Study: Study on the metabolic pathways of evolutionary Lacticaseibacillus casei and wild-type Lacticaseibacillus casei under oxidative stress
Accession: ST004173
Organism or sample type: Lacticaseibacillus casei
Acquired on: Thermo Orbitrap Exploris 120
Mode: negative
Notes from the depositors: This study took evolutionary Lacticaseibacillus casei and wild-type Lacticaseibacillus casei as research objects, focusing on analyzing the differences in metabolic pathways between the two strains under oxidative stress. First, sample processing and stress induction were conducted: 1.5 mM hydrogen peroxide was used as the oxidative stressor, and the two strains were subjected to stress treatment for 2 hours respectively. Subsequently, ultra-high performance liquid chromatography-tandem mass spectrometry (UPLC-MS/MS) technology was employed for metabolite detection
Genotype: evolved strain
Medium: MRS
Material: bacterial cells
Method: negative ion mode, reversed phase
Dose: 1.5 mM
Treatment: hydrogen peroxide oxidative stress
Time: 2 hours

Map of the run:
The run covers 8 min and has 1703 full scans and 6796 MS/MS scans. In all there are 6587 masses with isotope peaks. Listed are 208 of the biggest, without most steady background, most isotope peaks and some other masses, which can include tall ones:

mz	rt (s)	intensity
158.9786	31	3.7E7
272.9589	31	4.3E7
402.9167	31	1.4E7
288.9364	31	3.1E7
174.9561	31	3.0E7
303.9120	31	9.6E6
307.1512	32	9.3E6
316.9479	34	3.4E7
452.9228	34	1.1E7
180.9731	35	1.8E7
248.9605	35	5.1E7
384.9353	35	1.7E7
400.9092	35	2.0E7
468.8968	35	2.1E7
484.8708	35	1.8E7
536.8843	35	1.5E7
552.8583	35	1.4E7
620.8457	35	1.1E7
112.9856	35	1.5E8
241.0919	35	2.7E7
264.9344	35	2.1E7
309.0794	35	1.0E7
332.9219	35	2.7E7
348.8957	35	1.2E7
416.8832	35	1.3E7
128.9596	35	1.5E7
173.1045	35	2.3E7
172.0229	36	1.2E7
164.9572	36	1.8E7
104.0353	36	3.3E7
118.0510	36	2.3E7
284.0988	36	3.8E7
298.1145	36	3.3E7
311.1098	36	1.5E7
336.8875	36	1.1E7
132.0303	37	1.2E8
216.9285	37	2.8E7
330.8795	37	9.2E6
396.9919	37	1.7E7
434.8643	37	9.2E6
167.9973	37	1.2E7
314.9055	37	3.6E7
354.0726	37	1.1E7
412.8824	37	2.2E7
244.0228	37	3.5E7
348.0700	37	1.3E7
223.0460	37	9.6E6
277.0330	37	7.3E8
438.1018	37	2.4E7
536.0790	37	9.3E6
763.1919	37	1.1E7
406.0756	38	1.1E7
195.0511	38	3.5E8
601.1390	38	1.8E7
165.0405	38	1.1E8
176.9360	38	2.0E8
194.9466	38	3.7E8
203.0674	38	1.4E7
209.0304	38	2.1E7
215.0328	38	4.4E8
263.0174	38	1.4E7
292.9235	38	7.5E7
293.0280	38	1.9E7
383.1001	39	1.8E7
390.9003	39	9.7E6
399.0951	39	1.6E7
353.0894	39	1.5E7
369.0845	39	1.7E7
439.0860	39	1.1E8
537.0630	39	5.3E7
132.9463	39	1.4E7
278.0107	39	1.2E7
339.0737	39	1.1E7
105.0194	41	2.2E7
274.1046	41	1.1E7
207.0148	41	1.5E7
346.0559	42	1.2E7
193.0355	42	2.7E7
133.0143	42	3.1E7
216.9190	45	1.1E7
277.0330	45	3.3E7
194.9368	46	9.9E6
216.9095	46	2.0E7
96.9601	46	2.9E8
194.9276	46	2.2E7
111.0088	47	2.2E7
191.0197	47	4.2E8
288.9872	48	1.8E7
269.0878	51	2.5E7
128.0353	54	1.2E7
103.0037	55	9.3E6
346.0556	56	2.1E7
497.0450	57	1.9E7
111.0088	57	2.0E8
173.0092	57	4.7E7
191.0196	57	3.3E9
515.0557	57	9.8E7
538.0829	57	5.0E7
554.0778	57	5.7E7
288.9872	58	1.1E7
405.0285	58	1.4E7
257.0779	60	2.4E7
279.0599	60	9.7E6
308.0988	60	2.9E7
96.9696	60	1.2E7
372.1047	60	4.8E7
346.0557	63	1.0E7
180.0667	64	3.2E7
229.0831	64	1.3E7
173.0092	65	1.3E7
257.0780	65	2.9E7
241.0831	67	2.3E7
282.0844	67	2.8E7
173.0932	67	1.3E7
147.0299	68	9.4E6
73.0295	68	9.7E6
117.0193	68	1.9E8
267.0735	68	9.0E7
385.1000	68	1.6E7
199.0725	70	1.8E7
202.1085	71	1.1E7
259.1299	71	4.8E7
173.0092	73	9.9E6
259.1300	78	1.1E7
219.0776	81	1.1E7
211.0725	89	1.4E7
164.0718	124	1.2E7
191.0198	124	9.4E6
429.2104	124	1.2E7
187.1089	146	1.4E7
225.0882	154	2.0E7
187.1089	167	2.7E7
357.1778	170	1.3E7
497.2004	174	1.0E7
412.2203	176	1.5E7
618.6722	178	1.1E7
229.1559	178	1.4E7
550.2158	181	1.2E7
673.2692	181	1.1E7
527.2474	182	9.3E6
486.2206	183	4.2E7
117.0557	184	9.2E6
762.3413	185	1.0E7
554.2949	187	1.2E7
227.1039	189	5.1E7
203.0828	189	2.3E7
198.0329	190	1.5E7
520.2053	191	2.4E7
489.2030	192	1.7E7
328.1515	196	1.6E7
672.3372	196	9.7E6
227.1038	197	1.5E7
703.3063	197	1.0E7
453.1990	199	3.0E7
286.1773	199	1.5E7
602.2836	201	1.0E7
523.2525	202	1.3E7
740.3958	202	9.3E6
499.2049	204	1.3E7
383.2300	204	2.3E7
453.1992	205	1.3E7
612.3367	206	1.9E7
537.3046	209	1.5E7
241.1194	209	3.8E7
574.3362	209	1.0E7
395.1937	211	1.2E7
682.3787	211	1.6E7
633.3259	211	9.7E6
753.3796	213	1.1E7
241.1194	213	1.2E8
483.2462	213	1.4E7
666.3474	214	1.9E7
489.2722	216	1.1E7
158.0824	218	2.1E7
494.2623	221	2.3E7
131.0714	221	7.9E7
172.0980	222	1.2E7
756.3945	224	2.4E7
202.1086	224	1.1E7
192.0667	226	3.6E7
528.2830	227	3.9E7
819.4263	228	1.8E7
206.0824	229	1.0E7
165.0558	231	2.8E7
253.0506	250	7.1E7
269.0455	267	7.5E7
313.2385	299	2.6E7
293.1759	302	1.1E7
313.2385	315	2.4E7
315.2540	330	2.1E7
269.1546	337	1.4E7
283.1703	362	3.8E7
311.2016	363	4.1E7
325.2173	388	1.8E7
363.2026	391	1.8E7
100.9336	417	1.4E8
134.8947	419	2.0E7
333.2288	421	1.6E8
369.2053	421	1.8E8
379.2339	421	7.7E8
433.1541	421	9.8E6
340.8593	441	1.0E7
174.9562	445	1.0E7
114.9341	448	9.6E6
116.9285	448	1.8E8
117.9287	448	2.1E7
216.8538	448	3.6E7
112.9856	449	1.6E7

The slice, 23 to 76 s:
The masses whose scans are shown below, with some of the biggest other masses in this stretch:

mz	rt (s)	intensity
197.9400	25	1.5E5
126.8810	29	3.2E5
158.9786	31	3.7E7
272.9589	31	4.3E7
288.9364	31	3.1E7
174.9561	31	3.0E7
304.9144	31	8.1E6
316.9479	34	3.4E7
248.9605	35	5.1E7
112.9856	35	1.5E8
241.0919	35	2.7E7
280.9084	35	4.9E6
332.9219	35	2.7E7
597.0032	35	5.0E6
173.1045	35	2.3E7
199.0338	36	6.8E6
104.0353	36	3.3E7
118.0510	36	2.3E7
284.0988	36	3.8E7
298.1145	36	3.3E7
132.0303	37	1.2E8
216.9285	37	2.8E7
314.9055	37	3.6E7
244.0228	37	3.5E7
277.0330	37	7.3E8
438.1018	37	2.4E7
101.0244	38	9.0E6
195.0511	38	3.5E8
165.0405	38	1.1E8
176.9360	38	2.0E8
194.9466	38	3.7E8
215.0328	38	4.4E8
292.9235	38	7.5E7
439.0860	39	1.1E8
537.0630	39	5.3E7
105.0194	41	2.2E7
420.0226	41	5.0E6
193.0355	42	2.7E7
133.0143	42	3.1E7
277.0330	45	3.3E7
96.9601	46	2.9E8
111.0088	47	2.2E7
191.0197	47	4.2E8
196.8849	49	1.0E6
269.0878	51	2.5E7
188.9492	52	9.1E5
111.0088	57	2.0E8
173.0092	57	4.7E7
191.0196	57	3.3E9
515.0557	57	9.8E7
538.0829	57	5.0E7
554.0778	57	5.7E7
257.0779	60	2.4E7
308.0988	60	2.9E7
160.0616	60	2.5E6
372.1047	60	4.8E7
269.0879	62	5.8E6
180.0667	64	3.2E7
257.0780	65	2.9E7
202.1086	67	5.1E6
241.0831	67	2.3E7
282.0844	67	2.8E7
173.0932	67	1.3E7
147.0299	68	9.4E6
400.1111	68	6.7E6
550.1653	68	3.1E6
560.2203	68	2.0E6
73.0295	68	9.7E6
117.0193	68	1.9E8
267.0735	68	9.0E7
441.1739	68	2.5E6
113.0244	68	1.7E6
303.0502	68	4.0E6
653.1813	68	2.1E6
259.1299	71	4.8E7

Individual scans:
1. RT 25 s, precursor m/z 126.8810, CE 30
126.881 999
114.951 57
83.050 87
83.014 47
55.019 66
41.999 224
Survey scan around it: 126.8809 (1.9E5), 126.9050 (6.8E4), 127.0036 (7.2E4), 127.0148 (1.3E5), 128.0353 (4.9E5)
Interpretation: Unknown. The spectrum may be mixed.

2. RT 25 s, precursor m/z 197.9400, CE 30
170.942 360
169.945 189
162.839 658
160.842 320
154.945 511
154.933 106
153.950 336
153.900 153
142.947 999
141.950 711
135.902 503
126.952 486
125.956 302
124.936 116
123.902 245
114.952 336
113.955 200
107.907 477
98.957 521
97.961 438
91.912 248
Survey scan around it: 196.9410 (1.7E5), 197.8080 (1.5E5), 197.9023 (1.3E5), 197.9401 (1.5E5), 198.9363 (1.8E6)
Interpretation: Likely inorganic or metal-containing ion. Confidence 0.65. The spectrum may be mixed.

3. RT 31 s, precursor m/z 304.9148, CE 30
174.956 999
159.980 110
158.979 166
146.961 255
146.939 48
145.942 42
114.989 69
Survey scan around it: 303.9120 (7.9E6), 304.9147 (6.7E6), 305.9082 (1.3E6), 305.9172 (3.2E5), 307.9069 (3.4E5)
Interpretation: Likely inorganic or metal-containing ion. Confidence 0.80.

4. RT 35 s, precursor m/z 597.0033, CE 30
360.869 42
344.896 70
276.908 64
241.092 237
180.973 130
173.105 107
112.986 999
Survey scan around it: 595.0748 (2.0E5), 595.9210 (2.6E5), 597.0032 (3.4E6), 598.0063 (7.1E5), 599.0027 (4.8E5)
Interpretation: Likely inorganic or metal-containing ion. Confidence 0.65.

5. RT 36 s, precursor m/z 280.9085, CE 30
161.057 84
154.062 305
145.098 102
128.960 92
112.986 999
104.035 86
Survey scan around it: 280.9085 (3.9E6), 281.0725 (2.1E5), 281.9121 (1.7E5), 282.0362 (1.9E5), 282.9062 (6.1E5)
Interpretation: Reads as salt cluster ion (C4H2O6F3K2-). Confidence 0.94.

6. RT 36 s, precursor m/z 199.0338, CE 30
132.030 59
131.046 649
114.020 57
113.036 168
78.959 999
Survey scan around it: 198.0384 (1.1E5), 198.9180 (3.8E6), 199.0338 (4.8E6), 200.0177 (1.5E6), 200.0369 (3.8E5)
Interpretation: Small ions: 114.020 C4H4NO3-, 113.036 C4H5N2O2-.

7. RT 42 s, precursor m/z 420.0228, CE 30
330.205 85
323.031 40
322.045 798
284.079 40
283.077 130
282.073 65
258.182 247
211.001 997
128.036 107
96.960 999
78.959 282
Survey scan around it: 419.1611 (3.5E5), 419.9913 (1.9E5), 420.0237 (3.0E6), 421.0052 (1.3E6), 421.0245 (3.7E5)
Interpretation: Precursor loses H3PO4 to 322.045. Small ions: 128.036 C5H6NO3-.

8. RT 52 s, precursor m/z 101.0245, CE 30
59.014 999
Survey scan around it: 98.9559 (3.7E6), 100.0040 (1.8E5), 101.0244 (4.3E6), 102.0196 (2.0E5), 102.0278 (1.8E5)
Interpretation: Composition C4H5O3-; not identified further. Confidence 1.00.

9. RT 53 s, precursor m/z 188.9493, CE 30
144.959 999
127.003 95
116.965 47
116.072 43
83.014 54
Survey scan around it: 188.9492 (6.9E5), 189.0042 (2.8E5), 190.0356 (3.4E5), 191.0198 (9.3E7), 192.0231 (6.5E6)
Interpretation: Precursor loses CO2 to 144.959.

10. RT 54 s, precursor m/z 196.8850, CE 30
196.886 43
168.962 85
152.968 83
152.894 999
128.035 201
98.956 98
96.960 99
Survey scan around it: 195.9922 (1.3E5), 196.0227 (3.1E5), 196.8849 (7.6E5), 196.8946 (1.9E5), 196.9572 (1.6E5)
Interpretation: Likely inorganic or metal-containing ion. Confidence 0.80.

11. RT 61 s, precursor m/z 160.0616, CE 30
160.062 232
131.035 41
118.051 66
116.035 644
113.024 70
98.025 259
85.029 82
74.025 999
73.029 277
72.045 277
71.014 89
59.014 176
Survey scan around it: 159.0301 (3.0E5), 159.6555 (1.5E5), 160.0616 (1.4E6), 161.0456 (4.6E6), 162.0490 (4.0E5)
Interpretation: [M-H]- of C6H11NO4, probably N-acetyl-threonine, CC(=O)NC(C(=O)O)C(C)O. Confidence 0.73. Likely class: Carboxylic acids and derivatives.
Candidates for C6H11NO4 [M-H]-, with the chance of each:
N-acetyl-threonine, CC(=O)NC(C(=O)O)C(C)O (73%)
none of these (27%)

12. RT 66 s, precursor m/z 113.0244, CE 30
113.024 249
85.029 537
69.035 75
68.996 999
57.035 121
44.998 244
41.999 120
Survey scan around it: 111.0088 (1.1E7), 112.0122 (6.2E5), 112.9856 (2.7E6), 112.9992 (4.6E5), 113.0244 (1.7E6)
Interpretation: Composition C5H5O3-; not identified further. The spectrum may be mixed.

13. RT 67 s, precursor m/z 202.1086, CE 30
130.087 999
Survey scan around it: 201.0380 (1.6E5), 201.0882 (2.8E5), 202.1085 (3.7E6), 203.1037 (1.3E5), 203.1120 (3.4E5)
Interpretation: C9H16NO4-; most likely C9H17NO4 as [M-H]-. No structure assigned. A better scan would help confirm this. Confidence 0.92.
Candidates for C9H17NO4 [M-H]-, with the chance of each:
2-(2-carboxyethylamino)-4-methylpentanoic acid, CC(C)CC(NCCC(=O)O)C(=O)O (9%)
2-(2-carboxyethylamino)-3-methylpentanoic acid, CCC(C)C(NCCC(=O)O)C(=O)O (4%)
none of these (87%)

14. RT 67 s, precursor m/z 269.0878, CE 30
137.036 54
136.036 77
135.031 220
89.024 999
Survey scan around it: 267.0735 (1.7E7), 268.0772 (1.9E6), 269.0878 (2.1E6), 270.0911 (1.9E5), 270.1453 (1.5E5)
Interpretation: Candidate ion formulas, none certain: C9H17O9-, score 0.90. Precursor loses C6H12O6 to 89.024. Small ions: 89.024 C3H5O3-.

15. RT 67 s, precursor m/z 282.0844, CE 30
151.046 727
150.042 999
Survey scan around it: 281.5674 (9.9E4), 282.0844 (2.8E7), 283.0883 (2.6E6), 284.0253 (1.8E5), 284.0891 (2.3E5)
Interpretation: [M-H]- of C10H13N5O5; a weak lead is Guanosine, Nc1nc2c(ncn2C2OC(CO)C(O)C2O)c(=O)[nH]1 or something close to it. Confidence 0.66.
Candidates for C10H13N5O5 [M-H]-, with the chance of each:
Guanosine, Nc1nc2c(ncn2C2OC(CO)C(O)C2O)c(=O)[nH]1 (17%)
Crotonoside, Nc1nc(O)nc2c1ncn2C1OC(CO)C(O)C1O (11%)
Nc1nc2c(ncn2C2(O)COC(CO)C2O)c(=O)[nH]1 (5%)
none of these (67%)

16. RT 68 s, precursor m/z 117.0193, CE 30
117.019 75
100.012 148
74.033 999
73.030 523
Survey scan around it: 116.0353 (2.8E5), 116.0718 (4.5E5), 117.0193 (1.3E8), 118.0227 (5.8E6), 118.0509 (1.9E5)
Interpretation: Composition C4H5O4-; not identified further. Some main peaks are unassigned, so the spectrum may be mixed.

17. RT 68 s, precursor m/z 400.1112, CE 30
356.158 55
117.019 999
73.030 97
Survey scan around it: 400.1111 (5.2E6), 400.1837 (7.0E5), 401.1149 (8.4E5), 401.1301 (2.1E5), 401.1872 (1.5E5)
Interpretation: Small ions: 117.019 C4H5O4-, 73.030 C3H5O2-.

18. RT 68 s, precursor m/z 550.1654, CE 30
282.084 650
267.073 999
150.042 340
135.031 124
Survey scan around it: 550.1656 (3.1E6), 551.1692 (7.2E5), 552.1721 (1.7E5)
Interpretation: Candidate ion formulas, none certain: C19H28N5O14-, score 0.11. Small ions: 135.031 C5H3N4O-.

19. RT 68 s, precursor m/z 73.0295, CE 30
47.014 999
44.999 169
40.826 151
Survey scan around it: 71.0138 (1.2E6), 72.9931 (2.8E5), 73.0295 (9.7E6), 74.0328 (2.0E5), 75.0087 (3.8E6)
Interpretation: Elutes with scan 16, whose fragments include this mass, so it may be a piece formed before the scan. Going by this scan only: Composition C3H5O2-; not identified further. A better scan would help confirm this. Confidence 0.98.
Candidates, with the chance of each:
propionate, CCC(=O)O as [M-H]- (31%)
Glycerol, OCC(O)CO as [M-H-H2O]- (4%)
Hydroxyacetone, CC(=O)CO as [M-H]- (3%)
none of these (62%)

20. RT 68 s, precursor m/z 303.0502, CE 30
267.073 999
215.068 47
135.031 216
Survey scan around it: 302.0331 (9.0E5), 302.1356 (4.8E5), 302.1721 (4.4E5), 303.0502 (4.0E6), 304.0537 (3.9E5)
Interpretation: [M+Cl]- of C10H12N4O5; a weak lead is Inosine, O=c1nc[nH]c2c1ncn2C1OC(CO)C(O)C1O or something close to it. Confidence 0.57. Likely class: Purine nucleosides.
Candidates for C10H12N4O5 [M+Cl]-, with the chance of each:
Inosine, O=c1nc[nH]c2c1ncn2C1OC(CO)C(O)C1O (48%)
Allopurinol riboside, OCC1OC(n2ncc3c(O)ncnc32)C(O)C1O (7%)
O=c1ncn(C2OC(CO)C(O)C2O)c2nc[nH]c12 (5%)
O=c1[nH]cnc2ncn(C3OC(CO)C(O)C3O)c12 (3%)
none of these (37%)

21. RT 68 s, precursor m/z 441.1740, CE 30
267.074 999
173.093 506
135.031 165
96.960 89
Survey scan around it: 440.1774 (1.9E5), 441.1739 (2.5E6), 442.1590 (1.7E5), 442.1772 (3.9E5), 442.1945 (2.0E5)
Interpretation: Candidate ion formulas, none certain: C17H25N6O8-, score 0.39. Small ions: 173.093 C7H13N2O3-, 135.031 C5H3N4O-.

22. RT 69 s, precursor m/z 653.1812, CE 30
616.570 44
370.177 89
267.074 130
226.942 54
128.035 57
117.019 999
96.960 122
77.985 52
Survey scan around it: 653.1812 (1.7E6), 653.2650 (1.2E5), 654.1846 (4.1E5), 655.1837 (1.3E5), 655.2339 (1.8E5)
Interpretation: Small ions: 128.035 C5H6NO3-, 117.019 C4H5O4-.

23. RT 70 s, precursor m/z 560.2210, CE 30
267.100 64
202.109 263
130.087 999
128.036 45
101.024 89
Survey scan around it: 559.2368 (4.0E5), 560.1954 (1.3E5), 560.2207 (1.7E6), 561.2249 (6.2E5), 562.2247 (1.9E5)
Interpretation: Small ions: 130.087 C6H12NO2-, 101.024 C4H5O3-.

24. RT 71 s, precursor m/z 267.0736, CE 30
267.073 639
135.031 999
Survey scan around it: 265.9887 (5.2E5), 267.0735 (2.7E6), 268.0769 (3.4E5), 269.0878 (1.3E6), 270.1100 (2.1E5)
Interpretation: Elutes with scan 20, and the two masses fit one molecule, C10H12N4O5, as [M+Cl]- there and [M-H]- here. [M-H]- of C10H12N4O5; a weak lead is Inosine, O=c1nc[nH]c2c1ncn2C1OC(CO)C(O)C1O or something close to it. Confidence 0.53.
Candidates for C10H12N4O5 [M-H]-, with the chance of each:
Inosine, O=c1nc[nH]c2c1ncn2C1OC(CO)C(O)C1O (43%)
Allopurinol riboside, OCC1OC(n2ncc3c(O)ncnc32)C(O)C1O (13%)
none of these (44%)

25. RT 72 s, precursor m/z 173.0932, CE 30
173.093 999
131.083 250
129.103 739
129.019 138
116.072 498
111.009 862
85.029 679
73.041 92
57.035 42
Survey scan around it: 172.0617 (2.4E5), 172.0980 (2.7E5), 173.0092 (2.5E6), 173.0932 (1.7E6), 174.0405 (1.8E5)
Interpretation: [M-H]- of C7H14N2O3; a weak lead is Gly-Val, CC(C)C(NC(=O)CN)C(=O)O or something close to it. Confidence 0.67. The spectrum may be mixed.

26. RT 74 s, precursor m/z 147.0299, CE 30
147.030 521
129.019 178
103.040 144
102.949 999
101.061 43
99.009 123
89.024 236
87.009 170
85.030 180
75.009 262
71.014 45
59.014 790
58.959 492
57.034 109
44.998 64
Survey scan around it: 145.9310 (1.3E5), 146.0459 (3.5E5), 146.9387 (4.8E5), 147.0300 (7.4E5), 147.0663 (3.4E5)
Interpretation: Composition C5H7O5-; not identified further. Confidence 1.00. The spectrum may be mixed.

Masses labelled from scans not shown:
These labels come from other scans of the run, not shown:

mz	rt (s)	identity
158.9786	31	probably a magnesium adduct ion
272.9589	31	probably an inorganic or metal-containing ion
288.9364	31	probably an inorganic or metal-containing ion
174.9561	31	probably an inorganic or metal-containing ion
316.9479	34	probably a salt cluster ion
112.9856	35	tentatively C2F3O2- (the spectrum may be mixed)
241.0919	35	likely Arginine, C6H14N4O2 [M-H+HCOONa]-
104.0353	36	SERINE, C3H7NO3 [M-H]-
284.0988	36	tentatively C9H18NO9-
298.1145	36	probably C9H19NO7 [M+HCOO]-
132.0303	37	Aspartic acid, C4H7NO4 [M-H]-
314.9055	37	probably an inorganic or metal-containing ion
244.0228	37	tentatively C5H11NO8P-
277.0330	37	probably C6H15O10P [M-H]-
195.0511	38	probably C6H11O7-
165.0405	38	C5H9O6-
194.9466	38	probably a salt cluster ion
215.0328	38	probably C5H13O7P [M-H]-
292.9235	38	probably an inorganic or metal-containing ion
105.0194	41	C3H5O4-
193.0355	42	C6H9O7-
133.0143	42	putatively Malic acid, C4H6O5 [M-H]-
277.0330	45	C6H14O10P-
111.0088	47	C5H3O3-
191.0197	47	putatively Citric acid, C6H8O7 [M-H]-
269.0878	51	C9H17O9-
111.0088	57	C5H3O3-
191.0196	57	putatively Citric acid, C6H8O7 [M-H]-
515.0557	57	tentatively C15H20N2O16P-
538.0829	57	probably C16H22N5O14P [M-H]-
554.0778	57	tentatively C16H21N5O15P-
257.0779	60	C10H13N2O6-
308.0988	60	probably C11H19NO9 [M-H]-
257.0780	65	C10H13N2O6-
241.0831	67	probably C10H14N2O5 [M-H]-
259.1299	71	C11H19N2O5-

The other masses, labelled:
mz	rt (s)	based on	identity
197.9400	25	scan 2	probably an inorganic or metal-containing ion
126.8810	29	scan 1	no label
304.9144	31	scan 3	probably an inorganic or metal-containing ion
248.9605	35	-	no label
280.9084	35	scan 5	probably a salt cluster ion
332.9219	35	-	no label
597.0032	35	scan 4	probably an inorganic or metal-containing ion
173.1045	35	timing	probably [M-H]- of the molecule that gives 241.0919 (likely Arginine)
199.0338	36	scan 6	no label
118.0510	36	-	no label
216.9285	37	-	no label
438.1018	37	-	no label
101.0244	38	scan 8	C4H5O3-
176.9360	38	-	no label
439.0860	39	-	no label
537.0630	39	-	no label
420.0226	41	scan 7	no label
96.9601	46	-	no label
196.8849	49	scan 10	probably an inorganic or metal-containing ion
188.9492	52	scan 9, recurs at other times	no label (perhaps background, or a peak's tail)
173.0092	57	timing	probably [M-H-H2O]- of the molecule that gives 191.0196 (putatively Citric acid)
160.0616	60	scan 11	likely N-acetyl-threonine, C6H11NO4 [M-H]-
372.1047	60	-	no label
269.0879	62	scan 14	no label
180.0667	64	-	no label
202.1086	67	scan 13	probably C9H17NO4 [M-H]-
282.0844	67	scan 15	tentatively Guanosine or an isomer, C10H13N5O5 [M-H]-
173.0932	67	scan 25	tentatively Gly-Val or an isomer, C7H14N2O3 [M-H]- (the spectrum may be mixed)
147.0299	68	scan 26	C5H7O5- (the spectrum may be mixed)
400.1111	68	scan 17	no label
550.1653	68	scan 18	no label
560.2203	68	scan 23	no label
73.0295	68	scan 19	probably C3H5O2-
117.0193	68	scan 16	probably C4H5O4- (the spectrum may be mixed)
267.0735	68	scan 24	tentatively Inosine or an isomer, C10H12N4O5 [M-H]-
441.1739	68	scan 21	no label
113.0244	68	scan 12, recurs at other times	probably C5H5O3- (the spectrum may be mixed) (perhaps background, or a peak's tail)
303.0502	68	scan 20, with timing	probably [M+Cl]- of the molecule that gives 267.0735 (tentatively Inosine or an isomer)
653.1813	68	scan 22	no label

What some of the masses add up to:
- At 35 s, 2 masses probably come from one molecule, likely Arginine (C6H14N4O2): 241.0919 [M-H+HCOONa]- and 173.1045 [M-H]-.
- At 57 s, 2 masses probably come from one molecule, putatively Citric acid (C6H8O7): 191.0196 [M-H]- and 173.0092 [M-H-H2O]-.
- At 68 s, 2 masses probably come from one molecule, tentatively Inosine or an isomer (C10H12N4O5): 267.0735 [M-H]- and 303.0502 [M+Cl]-.